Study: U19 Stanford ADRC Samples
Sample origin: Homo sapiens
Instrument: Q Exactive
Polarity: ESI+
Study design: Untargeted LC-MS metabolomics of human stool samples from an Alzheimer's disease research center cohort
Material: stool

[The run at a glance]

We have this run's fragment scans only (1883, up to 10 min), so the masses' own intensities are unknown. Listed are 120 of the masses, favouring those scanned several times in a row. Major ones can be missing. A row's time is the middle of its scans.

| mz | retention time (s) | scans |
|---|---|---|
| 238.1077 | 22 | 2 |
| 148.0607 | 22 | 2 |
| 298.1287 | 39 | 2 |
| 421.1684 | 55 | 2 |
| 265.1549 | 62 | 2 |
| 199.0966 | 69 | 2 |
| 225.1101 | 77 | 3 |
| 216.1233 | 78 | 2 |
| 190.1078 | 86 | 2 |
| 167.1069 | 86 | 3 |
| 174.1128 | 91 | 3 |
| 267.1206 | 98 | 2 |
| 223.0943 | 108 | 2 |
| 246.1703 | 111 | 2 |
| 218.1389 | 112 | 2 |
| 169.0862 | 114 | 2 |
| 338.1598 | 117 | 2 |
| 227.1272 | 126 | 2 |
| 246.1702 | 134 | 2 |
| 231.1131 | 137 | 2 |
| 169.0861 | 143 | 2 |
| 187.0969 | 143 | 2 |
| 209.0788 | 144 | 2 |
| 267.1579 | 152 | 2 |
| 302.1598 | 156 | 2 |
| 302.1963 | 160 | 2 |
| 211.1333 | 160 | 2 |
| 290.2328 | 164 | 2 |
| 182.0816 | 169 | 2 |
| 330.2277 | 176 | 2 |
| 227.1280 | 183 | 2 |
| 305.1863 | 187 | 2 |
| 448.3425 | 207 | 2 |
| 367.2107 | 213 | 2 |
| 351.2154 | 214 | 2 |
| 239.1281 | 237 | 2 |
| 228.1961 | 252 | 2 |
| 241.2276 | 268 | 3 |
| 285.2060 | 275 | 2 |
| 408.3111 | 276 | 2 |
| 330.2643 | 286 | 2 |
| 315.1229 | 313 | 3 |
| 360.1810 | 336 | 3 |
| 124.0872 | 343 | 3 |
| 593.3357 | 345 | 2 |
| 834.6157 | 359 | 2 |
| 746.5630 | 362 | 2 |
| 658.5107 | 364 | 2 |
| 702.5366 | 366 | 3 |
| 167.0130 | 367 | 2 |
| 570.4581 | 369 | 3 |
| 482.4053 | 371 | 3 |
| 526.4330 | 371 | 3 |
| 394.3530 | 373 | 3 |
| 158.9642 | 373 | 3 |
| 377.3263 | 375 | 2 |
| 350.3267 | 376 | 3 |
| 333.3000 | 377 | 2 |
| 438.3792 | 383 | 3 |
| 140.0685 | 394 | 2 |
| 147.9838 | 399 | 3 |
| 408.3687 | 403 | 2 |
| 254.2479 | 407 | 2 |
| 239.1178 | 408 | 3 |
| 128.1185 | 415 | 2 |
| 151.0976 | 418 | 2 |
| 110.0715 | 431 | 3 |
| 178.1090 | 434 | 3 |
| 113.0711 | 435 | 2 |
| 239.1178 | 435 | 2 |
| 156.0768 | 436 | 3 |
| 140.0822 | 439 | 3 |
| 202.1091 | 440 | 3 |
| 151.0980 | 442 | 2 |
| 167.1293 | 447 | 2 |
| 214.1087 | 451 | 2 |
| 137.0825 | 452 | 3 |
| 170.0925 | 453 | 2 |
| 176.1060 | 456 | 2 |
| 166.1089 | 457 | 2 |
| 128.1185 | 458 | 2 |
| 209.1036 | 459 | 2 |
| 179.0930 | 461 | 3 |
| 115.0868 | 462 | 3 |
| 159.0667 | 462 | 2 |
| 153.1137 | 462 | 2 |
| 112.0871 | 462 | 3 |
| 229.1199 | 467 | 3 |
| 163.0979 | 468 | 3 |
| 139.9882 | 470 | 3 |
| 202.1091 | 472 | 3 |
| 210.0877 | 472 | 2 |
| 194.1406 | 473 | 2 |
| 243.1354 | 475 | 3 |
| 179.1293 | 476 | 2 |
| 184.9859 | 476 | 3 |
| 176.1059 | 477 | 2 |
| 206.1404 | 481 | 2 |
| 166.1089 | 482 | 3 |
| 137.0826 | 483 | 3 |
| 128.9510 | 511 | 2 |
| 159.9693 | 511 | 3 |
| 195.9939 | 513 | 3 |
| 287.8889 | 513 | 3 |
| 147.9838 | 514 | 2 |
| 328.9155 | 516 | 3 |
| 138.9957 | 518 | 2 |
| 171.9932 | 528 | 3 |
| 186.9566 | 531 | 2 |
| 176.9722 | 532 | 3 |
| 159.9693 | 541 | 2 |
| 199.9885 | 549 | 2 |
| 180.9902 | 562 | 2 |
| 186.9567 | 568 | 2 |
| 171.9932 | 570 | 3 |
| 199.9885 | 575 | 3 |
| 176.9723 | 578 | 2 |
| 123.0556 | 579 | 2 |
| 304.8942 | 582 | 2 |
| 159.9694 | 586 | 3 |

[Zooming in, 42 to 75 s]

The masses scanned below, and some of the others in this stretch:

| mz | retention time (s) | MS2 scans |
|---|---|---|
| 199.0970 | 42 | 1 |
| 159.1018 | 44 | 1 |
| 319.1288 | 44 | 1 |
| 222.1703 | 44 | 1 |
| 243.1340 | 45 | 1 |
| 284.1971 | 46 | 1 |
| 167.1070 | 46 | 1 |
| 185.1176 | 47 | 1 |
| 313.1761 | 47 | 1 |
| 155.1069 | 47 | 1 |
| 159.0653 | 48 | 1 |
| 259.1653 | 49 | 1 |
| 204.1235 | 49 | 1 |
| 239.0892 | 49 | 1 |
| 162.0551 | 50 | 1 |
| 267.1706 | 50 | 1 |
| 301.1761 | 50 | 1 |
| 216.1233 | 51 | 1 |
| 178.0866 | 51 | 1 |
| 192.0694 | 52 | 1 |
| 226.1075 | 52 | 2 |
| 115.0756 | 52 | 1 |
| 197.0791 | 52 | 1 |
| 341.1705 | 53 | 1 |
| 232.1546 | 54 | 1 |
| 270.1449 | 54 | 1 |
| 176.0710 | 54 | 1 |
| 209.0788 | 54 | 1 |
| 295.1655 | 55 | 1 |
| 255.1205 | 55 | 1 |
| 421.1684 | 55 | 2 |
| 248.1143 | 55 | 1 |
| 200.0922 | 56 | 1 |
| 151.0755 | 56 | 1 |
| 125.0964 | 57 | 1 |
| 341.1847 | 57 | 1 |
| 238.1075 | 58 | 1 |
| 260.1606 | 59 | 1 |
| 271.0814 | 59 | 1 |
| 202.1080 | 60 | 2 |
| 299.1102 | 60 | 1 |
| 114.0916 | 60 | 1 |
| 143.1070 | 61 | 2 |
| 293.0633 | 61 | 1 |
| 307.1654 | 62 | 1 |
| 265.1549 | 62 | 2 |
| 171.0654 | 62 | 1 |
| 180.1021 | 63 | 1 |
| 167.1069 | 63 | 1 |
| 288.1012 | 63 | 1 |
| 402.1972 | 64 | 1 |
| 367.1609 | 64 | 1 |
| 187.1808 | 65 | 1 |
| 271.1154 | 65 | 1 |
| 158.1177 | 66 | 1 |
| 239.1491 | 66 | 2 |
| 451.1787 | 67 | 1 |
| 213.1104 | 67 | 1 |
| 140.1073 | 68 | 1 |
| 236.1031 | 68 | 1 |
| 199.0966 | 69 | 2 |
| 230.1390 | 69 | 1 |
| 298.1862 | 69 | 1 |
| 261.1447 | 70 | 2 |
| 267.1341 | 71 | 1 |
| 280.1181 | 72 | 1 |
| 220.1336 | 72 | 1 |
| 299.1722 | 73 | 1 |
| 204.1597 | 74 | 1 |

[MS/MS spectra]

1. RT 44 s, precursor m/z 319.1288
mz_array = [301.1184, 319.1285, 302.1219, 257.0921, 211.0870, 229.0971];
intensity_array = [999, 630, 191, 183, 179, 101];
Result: C16H19N2O5+; most likely C16H18N2O5 as [M+H]+. No structure assigned. A better scan would help confirm this.
Fragment ions: 211.0870 C13H11N2O+; 229.0971 C13H13N2O2+ (loss of C3H6O3); 257.0921 C14H13N2O3+ (loss of C2H6O2); 301.1184 C16H17N2O4+ (loss of H2O); 319.1285 C16H19N2O5+ (precursor)
Ranked candidates for C16H18N2O5 [M+H]+: 1-(9H-pyrido[3,4-b]indol-1-yl)pentane-1,2,3,4,5-pentol, OCC(O)C(O)C(O)C(O)c1nccc2c1[nH]c1ccccc12 (in silico): 0.08; OCc1cc2c([nH]c3ccccc32)c(C(O)C(O)C(O)CO)n1: 0.04; 1-(1H-perimidin-2-yl)pentane-1,2,3,4,5-pentol, OCC(O)C(O)C(O)C(O)C1=Nc2cccc3cccc(c23)N1: 0.03; other: 0.85

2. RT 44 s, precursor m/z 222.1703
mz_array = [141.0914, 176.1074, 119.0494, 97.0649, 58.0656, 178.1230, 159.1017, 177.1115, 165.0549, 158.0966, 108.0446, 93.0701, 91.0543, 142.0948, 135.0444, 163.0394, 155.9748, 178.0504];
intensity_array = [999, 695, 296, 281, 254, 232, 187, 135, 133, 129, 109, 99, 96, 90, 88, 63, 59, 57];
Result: Tentative composition C10H24NO4+.

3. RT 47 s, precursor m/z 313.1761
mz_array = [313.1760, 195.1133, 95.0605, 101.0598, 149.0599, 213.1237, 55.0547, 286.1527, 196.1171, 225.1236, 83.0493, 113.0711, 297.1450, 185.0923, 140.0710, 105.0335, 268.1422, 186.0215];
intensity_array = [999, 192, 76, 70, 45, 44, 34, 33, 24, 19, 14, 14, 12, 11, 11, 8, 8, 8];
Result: Tentative composition C15H25N2O5+. A better scan would help confirm this.
Fragment ions: 55.0547 C4H7+; 83.0493 C5H7O+; 95.0605 C5H7N2+; 101.0598 C5H9O2+; 105.0335 C7H5O+; 113.0711 C5H9N2O+; 140.0710 C7H10NO2+; 149.0599 C9H9O2+; 185.0923 C8H13N2O3+; 195.1133 C10H15N2O2+; 213.1237 C10H17N2O3+; 225.1236 C11H17N2O3+ (loss of C4H8O2); 286.1527 C13H22N2O5+•; 297.1450 C14H21N2O5+ (loss of CH4); 313.1760 C15H25N2O5+ (precursor)

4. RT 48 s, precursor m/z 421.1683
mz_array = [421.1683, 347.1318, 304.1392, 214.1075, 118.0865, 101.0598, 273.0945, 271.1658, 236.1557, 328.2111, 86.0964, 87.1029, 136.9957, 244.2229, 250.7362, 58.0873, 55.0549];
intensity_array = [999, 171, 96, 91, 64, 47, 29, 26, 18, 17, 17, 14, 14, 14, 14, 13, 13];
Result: Fragments with one fitting formula: 118.0865 C5H12NO2+, 101.0598 C5H9O2+, 86.0964 C5H12N+, 55.0549 C4H7+.

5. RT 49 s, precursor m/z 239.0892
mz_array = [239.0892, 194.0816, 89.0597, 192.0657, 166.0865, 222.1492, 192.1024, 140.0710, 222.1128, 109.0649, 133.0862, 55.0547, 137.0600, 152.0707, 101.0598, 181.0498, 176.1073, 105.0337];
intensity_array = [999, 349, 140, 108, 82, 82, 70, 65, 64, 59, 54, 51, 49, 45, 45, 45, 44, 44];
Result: Tentative composition C10H16NaO5+. Another ion of the same compound would help confirm this.

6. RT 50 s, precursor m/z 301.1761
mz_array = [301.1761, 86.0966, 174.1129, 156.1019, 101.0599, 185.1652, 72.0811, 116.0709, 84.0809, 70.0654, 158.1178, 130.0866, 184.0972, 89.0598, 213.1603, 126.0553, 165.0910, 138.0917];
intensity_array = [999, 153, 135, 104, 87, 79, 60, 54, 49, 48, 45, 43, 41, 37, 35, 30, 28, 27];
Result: C14H25N2O5+; most likely C14H24N2O5 as [M+H]+. No structure assigned.
Fragment ions: 70.0654 C4H8N+; 72.0811 C4H10N+; 84.0809 C5H10N+; 86.0966 C5H12N+; 89.0598 C4H9O2+; 101.0599 C5H9O2+; 116.0709 C5H10NO2+; 126.0553 C6H8NO2+; 130.0866 C6H12NO2+; 138.0917 C8H12NO+; 156.1019 C8H14NO2+; 158.1178 C8H16NO2+; 165.0910 C10H13O2+; 174.1129 C8H16NO3+; 184.0972 C9H14NO3+; 185.1652 C10H21N2O+; 213.1603 C11H21N2O2+ (loss of C3H4O3); 301.1761 C14H25N2O5+ (precursor)

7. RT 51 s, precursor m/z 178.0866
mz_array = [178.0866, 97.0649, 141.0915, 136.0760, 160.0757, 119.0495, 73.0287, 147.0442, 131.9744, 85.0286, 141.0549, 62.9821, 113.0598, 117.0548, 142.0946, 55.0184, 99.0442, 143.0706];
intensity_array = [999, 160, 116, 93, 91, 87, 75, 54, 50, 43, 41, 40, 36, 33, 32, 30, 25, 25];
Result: Precursor loses H2O to 160.0757, CH5N to 147.0442, C2H2O to 136.0760. Fragments with one fitting formula: 136.0760 C8H10NO+, 99.0442 C5H7O2+, 97.0649 C6H9O+, 85.0286 C4H5O2+, 73.0287 C3H5O2+, 55.0184 C3H3O+. Possible markers: 136.0760 (tyrosine immonium).

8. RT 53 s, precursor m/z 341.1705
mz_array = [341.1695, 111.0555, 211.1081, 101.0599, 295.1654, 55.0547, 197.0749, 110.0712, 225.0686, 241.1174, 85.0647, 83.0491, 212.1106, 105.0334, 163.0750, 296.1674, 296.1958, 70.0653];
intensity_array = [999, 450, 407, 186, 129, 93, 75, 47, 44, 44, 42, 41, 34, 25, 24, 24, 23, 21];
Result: Tentatively Miridesap, O=C(O)C1CCCN1C(=O)CCCCC(=O)N1CCCC1C(=O)O (C16H24N2O6, [M+H]+). A better scan would help confirm this.
Fragment ions: 55.0547 C4H7+; 70.0653 C4H8N+; 83.0491 C5H7O+; 85.0647 C5H9O+; 101.0599 C5H9O2+; 105.0334 C7H5O+; 111.0555 C5H7N2O+; 163.0750 C10H11O2+; 211.1081 C10H15N2O3+; 295.1654 C15H23N2O4+ (loss of CH2O2); 341.1695 C16H25N2O6+ (precursor)
Ranked candidates for C16H24N2O6 [M+H]+: Miridesap, O=C(O)C1CCCN1C(=O)CCCCC(=O)N1CCCC1C(=O)O: 0.50; other: 0.50

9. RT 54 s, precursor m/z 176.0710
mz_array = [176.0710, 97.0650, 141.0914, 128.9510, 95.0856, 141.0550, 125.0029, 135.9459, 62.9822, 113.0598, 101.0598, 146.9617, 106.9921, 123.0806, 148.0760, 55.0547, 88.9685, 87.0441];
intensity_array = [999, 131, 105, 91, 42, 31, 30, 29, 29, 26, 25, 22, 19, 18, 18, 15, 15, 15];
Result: Tentative composition C10H10NO2+. May be an in-source fragment.

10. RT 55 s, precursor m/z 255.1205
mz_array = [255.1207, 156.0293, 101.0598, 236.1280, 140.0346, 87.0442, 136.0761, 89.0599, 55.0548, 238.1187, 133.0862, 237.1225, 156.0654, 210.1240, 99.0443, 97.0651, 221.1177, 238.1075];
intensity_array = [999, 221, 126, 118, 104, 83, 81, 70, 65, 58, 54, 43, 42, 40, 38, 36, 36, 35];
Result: Fragments with one fitting formula: 136.0761 C8H10NO+, 133.0862 C6H13O3+, 101.0598 C5H9O2+, 99.0443 C5H7O2+, 97.0651 C6H9O+, 89.0599 C4H9O2+, 87.0442 C4H7O2+, 55.0548 C4H7+. Possible markers: 136.0761 (tyrosine immonium), 133.0862 (polyethylene glycol unit), 89.0599 (polyethylene glycol unit).

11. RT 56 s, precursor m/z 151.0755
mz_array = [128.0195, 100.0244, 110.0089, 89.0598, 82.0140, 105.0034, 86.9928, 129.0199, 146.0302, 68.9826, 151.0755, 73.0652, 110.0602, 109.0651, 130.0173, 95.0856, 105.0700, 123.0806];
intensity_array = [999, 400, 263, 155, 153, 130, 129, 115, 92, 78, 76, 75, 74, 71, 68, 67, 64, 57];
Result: C9H11O2+; most likely C9H10O2 as [M+H]+. No structure assigned. Some main peaks are unassigned, so the spectrum may be mixed.

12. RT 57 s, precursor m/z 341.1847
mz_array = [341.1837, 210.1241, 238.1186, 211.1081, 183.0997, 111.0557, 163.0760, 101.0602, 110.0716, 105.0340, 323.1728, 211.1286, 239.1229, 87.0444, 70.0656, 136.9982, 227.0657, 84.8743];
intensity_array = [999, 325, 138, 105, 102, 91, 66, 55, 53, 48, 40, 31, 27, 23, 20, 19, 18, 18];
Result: Tentative composition C15H25N4O5+.
Fragment ions: 70.0656 C4H8N+; 87.0444 C4H7O2+; 101.0602 C5H9O2+; 105.0340 C7H5O+; 110.0716 C5H8N3+; 111.0557 C5H7N2O+; 163.0760 C10H11O2+; 183.0997 C8H13N3O2+•; 210.1241 C10H16N3O2+; 211.1081 C10H15N2O3+; 238.1186 C11H16N3O3+; 323.1728 C15H23N4O4+ (loss of H2O); 341.1837 C15H25N4O5+ (precursor)

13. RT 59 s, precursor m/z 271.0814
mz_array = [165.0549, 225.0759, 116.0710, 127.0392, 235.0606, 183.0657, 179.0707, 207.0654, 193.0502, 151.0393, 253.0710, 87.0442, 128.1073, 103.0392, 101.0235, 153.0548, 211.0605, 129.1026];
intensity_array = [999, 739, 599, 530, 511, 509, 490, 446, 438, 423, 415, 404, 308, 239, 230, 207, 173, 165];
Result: Precursor loses H2O to 253.0710, 2 H2O to 235.0606, CH2O2 to 225.0759, CH2O2 + H2O to 207.0654. Fragments with one fitting formula: 153.0548 C8H9O3+, 127.0392 C6H7O3+, 116.0710 C5H10NO2+, 103.0392 C4H7O3+, 101.0235 C4H5O3+, 87.0442 C4H7O2+.

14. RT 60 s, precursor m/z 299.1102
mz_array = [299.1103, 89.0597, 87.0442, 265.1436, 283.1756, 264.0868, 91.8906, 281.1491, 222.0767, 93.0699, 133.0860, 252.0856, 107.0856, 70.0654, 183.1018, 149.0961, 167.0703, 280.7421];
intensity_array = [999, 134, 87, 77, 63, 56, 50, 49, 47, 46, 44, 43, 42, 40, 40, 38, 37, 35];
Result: Fragments with one fitting formula: 149.0961 C10H13O+, 133.0860 C6H13O3+, 107.0856 C8H11+, 93.0699 C7H9+, 89.0597 C4H9O2+, 87.0442 C4H7O2+, 70.0654 C4H8N+. Possible markers: 133.0860 (polyethylene glycol unit), 89.0597 (polyethylene glycol unit), 70.0654 (proline immonium).

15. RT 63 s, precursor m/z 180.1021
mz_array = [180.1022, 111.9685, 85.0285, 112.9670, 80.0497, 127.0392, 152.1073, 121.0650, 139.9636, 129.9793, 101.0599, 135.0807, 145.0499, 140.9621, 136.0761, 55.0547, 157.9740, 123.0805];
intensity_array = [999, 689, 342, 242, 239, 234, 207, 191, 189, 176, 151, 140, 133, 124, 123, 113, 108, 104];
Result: Precursor loses CO to 152.1073, CH3NO to 135.0807. Fragments with one fitting formula: 152.1073 C9H14NO+, 136.0761 C8H10NO+, 135.0807 C9H11O+, 123.0805 C8H11O+, 121.0650 C8H9O+, 101.0599 C5H9O2+, 85.0285 C4H5O2+, 80.0497 C5H6N+, 55.0547 C4H7+. Possible markers: 136.0761 (tyrosine immonium).

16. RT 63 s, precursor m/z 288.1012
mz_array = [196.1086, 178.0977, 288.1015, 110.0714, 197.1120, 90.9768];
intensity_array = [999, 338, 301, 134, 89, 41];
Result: Fragments with one fitting formula: 110.0714 C5H8N3+. Ranked ion formulas (unconfirmed): C11H18N3O4S+ 0.24.

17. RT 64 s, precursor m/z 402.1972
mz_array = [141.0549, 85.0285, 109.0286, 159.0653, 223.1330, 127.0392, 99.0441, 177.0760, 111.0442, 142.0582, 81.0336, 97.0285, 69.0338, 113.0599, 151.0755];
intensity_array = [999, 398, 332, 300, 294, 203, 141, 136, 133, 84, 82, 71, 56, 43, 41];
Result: C15H32NO11+; most likely C15H28O11 as [M+NH4]+. No structure assigned.
Fragment ions: 69.0338 C4H5O+; 81.0336 C5H5O+; 85.0285 C4H5O2+; 97.0285 C5H5O2+; 99.0441 C5H7O2+; 109.0286 C6H5O2+; 111.0442 C6H7O2+; 113.0599 C6H9O2+; 127.0392 C6H7O3+; 141.0549 C7H9O3+; 151.0755 C9H11O2+; 159.0653 C7H11O4+; 177.0760 C7H13O5+; 223.1330 C13H19O3+

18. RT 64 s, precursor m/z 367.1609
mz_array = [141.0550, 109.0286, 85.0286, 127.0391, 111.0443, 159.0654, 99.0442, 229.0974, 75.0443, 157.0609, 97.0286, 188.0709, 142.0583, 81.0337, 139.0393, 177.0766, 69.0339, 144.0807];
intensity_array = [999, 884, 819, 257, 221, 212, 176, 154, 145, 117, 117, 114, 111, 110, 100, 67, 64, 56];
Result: Comes out with scan 17, and the two masses fit one molecule, C15H28O11, as [M+NH4]+ there and [M+H-H2O]+ here. Without that clue: Fragments with one fitting formula: 159.0654 C7H11O4+, 157.0609 C6H9N2O3+, 144.0807 C10H10N+, 141.0550 C7H9O3+, 139.0393 C7H7O3+, 127.0391 C6H7O3+, 111.0443 C6H7O2+, 109.0286 C6H5O2+, 99.0442 C5H7O2+, 97.0286 C5H5O2+, 85.0286 C4H5O2+, 81.0337 C5H5O+, 75.0443 C3H7O2+, 69.0339 C4H5O+.

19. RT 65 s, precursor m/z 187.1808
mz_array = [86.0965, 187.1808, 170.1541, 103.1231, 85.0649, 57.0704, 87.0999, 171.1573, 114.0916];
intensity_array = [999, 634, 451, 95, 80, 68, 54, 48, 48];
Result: Ion formula C10H23N2O+; adduct and structure open.
Fragment ions: 57.0704 C4H9+; 85.0649 C5H9O+; 86.0965 C5H12N+; 103.1231 C5H15N2+ (loss of C5H8O); 114.0916 C6H12NO+ (loss of C4H11N); 170.1541 C10H20NO+ (loss of NH3); 187.1808 C10H23N2O+ (precursor)

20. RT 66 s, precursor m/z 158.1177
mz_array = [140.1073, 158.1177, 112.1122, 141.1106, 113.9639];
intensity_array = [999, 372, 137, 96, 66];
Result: Ion formula C8H16NO2+; adduct and structure open.
Fragment ions: 112.1122 C7H14N+ (loss of CH2O2); 140.1073 C8H14NO+ (loss of H2O); 158.1177 C8H16NO2+ (precursor)

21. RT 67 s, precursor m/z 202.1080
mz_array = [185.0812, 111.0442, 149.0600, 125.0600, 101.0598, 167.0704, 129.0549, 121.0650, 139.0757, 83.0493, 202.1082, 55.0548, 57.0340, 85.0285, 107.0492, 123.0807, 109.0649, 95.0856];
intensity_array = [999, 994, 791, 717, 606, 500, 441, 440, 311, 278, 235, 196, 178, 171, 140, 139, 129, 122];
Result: Ion formula C9H16NO4+; adduct and structure open.
Fragment ions: 55.0548 C4H7+; 57.0340 C3H5O+; 83.0493 C5H7O+; 85.0285 C4H5O2+; 95.0856 C7H11+; 101.0598 C5H9O2+; 107.0492 C7H7O+; 109.0649 C7H9O+ (loss of C2H7NO3); 111.0442 C6H7O2+ (loss of C3H9NO2); 121.0650 C8H9O+; 123.0807 C8H11O+ (loss of CH5NO3); 125.0600 C7H9O2+ (loss of C2H7NO2); 129.0549 C6H9O3+ (loss of C3H7NO); 139.0757 C8H11O2+ (loss of CH5NO2); 149.0600 C9H9O2+ (loss of 2 H2O + NH3); 167.0704 C9H11O3+ (loss of H2O + NH3); 185.0812 C9H13O4+ (loss of NH3); 202.1082 C9H16NO4+ (precursor)

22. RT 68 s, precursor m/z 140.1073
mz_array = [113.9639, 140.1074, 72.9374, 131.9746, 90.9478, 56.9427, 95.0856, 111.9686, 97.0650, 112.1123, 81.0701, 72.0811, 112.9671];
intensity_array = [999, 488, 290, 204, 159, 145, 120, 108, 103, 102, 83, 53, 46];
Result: Ion formula C8H14NO+; adduct and structure open. Another ion of the same compound would help confirm this. Some main peaks are unassigned, so the spectrum may be mixed.

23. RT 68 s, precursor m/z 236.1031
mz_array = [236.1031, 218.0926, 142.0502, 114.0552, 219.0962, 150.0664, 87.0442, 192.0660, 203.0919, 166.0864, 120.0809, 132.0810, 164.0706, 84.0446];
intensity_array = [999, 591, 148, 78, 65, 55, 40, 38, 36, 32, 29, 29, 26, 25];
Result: C11H14N3O3+; most likely C11H13N3O3 as [M+H]+. No structure assigned.
Fragment ions: 84.0446 C4H6NO+; 87.0442 C4H7O2+; 114.0552 C5H8NO2+; 120.0809 C8H10N+; 132.0810 C9H10N+; 142.0502 C6H8NO3+ (loss of C5H6N2); 150.0664 C7H8N3O+ (loss of C4H6O2); 164.0706 C9H10NO2+ (loss of C2H4N2O); 166.0864 C9H12NO2+ (loss of C2H2N2O); 192.0660 C10H10NO3+ (loss of CH4N2); 218.0926 C11H12N3O2+ (loss of H2O); 236.1031 C11H14N3O3+ (precursor)
Ranked candidates for C11H13N3O3 [M+H]+: 4-[(2-oxo-1,3-dihydrobenzimidazol-5-yl)amino]butanoic acid, O=C(O)CCCNc1ccc2[nH]c(=O)[nH]c2c1: 0.17; other: 0.83

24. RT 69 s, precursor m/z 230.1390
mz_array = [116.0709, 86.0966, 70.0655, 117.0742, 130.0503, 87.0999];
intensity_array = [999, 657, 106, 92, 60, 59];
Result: Ion formula C11H20NO4+; adduct and structure open. Likely class: Carboxylic acids and derivatives.
Fragment ions: 70.0655 C4H8N+; 86.0966 C5H12N+; 116.0709 C5H10NO2+; 130.0503 C5H8NO3+

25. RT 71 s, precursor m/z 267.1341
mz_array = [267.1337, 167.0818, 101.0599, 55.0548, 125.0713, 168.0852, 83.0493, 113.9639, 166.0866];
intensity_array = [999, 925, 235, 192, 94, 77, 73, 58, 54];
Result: Tentative composition C13H19N2O4+.
Fragment ions: 55.0548 C4H7+; 83.0493 C5H7O+; 101.0599 C5H9O2+; 125.0713 C6H9N2O+; 166.0866 C9H12NO2+; 167.0818 C8H11N2O2+; 267.1337 C13H19N2O4+ (precursor)

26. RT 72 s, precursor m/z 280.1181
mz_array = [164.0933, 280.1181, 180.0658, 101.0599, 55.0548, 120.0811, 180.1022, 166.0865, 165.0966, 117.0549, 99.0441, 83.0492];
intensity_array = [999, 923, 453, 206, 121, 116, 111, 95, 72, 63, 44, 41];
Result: Tentative composition C14H18NO5+. A better scan would help confirm this.
Fragment ions: 55.0548 C4H7+; 83.0492 C5H7O+; 99.0441 C5H7O2+; 101.0599 C5H9O2+; 117.0549 C5H9O3+; 120.0811 C8H10N+; 166.0865 C9H12NO2+; 180.0658 C9H10NO3+; 180.1022 C10H14NO2+; 280.1181 C14H18NO5+ (precursor)

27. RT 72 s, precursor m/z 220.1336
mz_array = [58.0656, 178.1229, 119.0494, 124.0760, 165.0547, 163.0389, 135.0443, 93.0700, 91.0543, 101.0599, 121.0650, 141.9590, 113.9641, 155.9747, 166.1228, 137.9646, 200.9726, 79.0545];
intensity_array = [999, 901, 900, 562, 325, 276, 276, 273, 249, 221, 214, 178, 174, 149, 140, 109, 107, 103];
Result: Tentative composition C13H18NO2+.
Fragment ions: 58.0656 C3H8N+; 79.0545 C6H7+; 91.0543 C7H7+; 93.0700 C7H9+; 101.0599 C5H9O2+; 119.0494 C8H7O+; 121.0650 C8H9O+ (loss of C5H9NO); 124.0760 C7H10NO+ (loss of C6H8O); 135.0443 C8H7O2+ (loss of C5H11N); 166.1228 C10H16NO+ (loss of C3H2O); 178.1229 C11H16NO+ (loss of C2H2O)

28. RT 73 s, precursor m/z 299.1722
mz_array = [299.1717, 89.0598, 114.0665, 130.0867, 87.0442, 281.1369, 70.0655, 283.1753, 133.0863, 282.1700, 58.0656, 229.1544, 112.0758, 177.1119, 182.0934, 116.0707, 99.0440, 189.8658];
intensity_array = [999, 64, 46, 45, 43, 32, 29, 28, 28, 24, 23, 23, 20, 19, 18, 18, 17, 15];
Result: Tentative composition C13H23N4O4+. The call may need more than this one scan.
Fragment ions: 58.0656 C3H8N+; 70.0655 C4H8N+; 87.0442 C4H7O2+; 89.0598 C4H9O2+; 99.0440 C5H7O2+; 112.0758 C6H10NO+; 114.0665 C4H8N3O+; 116.0707 C5H10NO2+; 130.0867 C6H12NO2+; 133.0863 C6H13O3+; 177.1119 C8H17O4+; 182.0934 C8H12N3O2+; 229.1544 C11H21N2O3+ (loss of C2H2N2O); 281.1369 C13H19N3O4+•; 282.1700 C13H22N4O3+•; 299.1717 C13H23N4O4+ (precursor)

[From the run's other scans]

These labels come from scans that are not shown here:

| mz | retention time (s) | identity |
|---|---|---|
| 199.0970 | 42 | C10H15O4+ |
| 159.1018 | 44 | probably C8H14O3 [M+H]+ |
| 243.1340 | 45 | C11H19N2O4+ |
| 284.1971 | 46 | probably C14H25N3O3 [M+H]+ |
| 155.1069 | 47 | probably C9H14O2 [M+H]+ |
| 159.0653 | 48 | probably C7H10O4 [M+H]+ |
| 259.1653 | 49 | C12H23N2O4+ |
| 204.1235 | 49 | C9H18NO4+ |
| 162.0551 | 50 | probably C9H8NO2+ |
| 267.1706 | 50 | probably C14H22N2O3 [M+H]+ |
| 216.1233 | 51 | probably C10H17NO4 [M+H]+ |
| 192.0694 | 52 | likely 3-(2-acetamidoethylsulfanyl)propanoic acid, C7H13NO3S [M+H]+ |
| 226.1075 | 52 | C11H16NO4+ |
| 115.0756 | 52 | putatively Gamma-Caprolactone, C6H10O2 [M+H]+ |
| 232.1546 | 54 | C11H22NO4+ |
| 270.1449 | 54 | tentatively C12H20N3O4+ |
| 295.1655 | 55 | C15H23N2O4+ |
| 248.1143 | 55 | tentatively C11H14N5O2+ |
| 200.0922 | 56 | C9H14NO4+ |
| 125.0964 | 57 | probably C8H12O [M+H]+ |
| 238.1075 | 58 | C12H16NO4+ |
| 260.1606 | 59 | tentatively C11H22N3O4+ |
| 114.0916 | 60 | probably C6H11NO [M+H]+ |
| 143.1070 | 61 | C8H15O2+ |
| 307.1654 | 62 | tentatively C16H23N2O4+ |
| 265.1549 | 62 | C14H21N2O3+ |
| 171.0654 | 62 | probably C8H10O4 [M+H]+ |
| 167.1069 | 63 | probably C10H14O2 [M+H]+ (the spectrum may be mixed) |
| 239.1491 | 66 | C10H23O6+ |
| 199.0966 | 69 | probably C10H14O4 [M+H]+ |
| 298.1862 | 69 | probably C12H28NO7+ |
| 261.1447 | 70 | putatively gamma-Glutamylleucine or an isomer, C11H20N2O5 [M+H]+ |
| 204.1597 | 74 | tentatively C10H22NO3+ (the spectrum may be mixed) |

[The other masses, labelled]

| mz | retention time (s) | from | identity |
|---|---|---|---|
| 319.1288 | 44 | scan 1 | probably C16H18N2O5 [M+H]+ |
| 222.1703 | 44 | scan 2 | tentatively C10H24NO4+ |
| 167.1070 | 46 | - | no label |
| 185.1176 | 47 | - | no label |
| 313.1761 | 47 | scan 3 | tentatively C15H25N2O5+ |
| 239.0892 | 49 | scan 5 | tentatively C10H16NaO5+ |
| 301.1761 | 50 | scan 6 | probably C14H24N2O5 [M+H]+ |
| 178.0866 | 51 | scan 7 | no label |
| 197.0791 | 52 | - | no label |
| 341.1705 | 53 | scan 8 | tentatively Miridesap, C16H24N2O6 [M+H]+ |
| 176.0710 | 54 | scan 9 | tentatively C10H10NO2+ |
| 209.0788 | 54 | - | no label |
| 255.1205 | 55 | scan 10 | no label |
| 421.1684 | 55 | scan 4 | no label |
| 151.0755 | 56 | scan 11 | probably C9H10O2 [M+H]+ (the spectrum may be mixed) |
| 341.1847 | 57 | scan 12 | tentatively C15H25N4O5+ |
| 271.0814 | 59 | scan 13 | no label |
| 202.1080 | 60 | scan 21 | C9H16NO4+ |
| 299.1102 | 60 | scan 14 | no label |
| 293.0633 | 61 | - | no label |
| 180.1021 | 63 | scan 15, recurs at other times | no label (perhaps background, or a peak's tail) |
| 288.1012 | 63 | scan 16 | no label |
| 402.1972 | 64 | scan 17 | probably C15H28O11 [M+NH4]+ |
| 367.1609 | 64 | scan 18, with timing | probably [M+H-H2O]+ of the molecule that gives 402.1972 (C15H28O11) |
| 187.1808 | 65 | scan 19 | C10H23N2O+ |
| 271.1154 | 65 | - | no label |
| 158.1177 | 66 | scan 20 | C8H16NO2+ |
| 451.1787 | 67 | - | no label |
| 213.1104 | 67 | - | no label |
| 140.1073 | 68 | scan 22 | probably C8H14NO+ (the spectrum may be mixed) |
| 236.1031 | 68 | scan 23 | probably C11H13N3O3 [M+H]+ |
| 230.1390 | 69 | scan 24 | C11H20NO4+ |
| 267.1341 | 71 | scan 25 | tentatively C13H19N2O4+ |
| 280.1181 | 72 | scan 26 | tentatively C14H18NO5+ |
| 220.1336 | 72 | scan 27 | tentatively C13H18NO2+ |
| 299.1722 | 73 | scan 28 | tentatively C13H23N4O4+ |

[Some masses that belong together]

- At 64 s, 2 masses probably come from one molecule, C15H28O11: 402.1972 [M+NH4]+ and 367.1609 [M+H-H2O]+.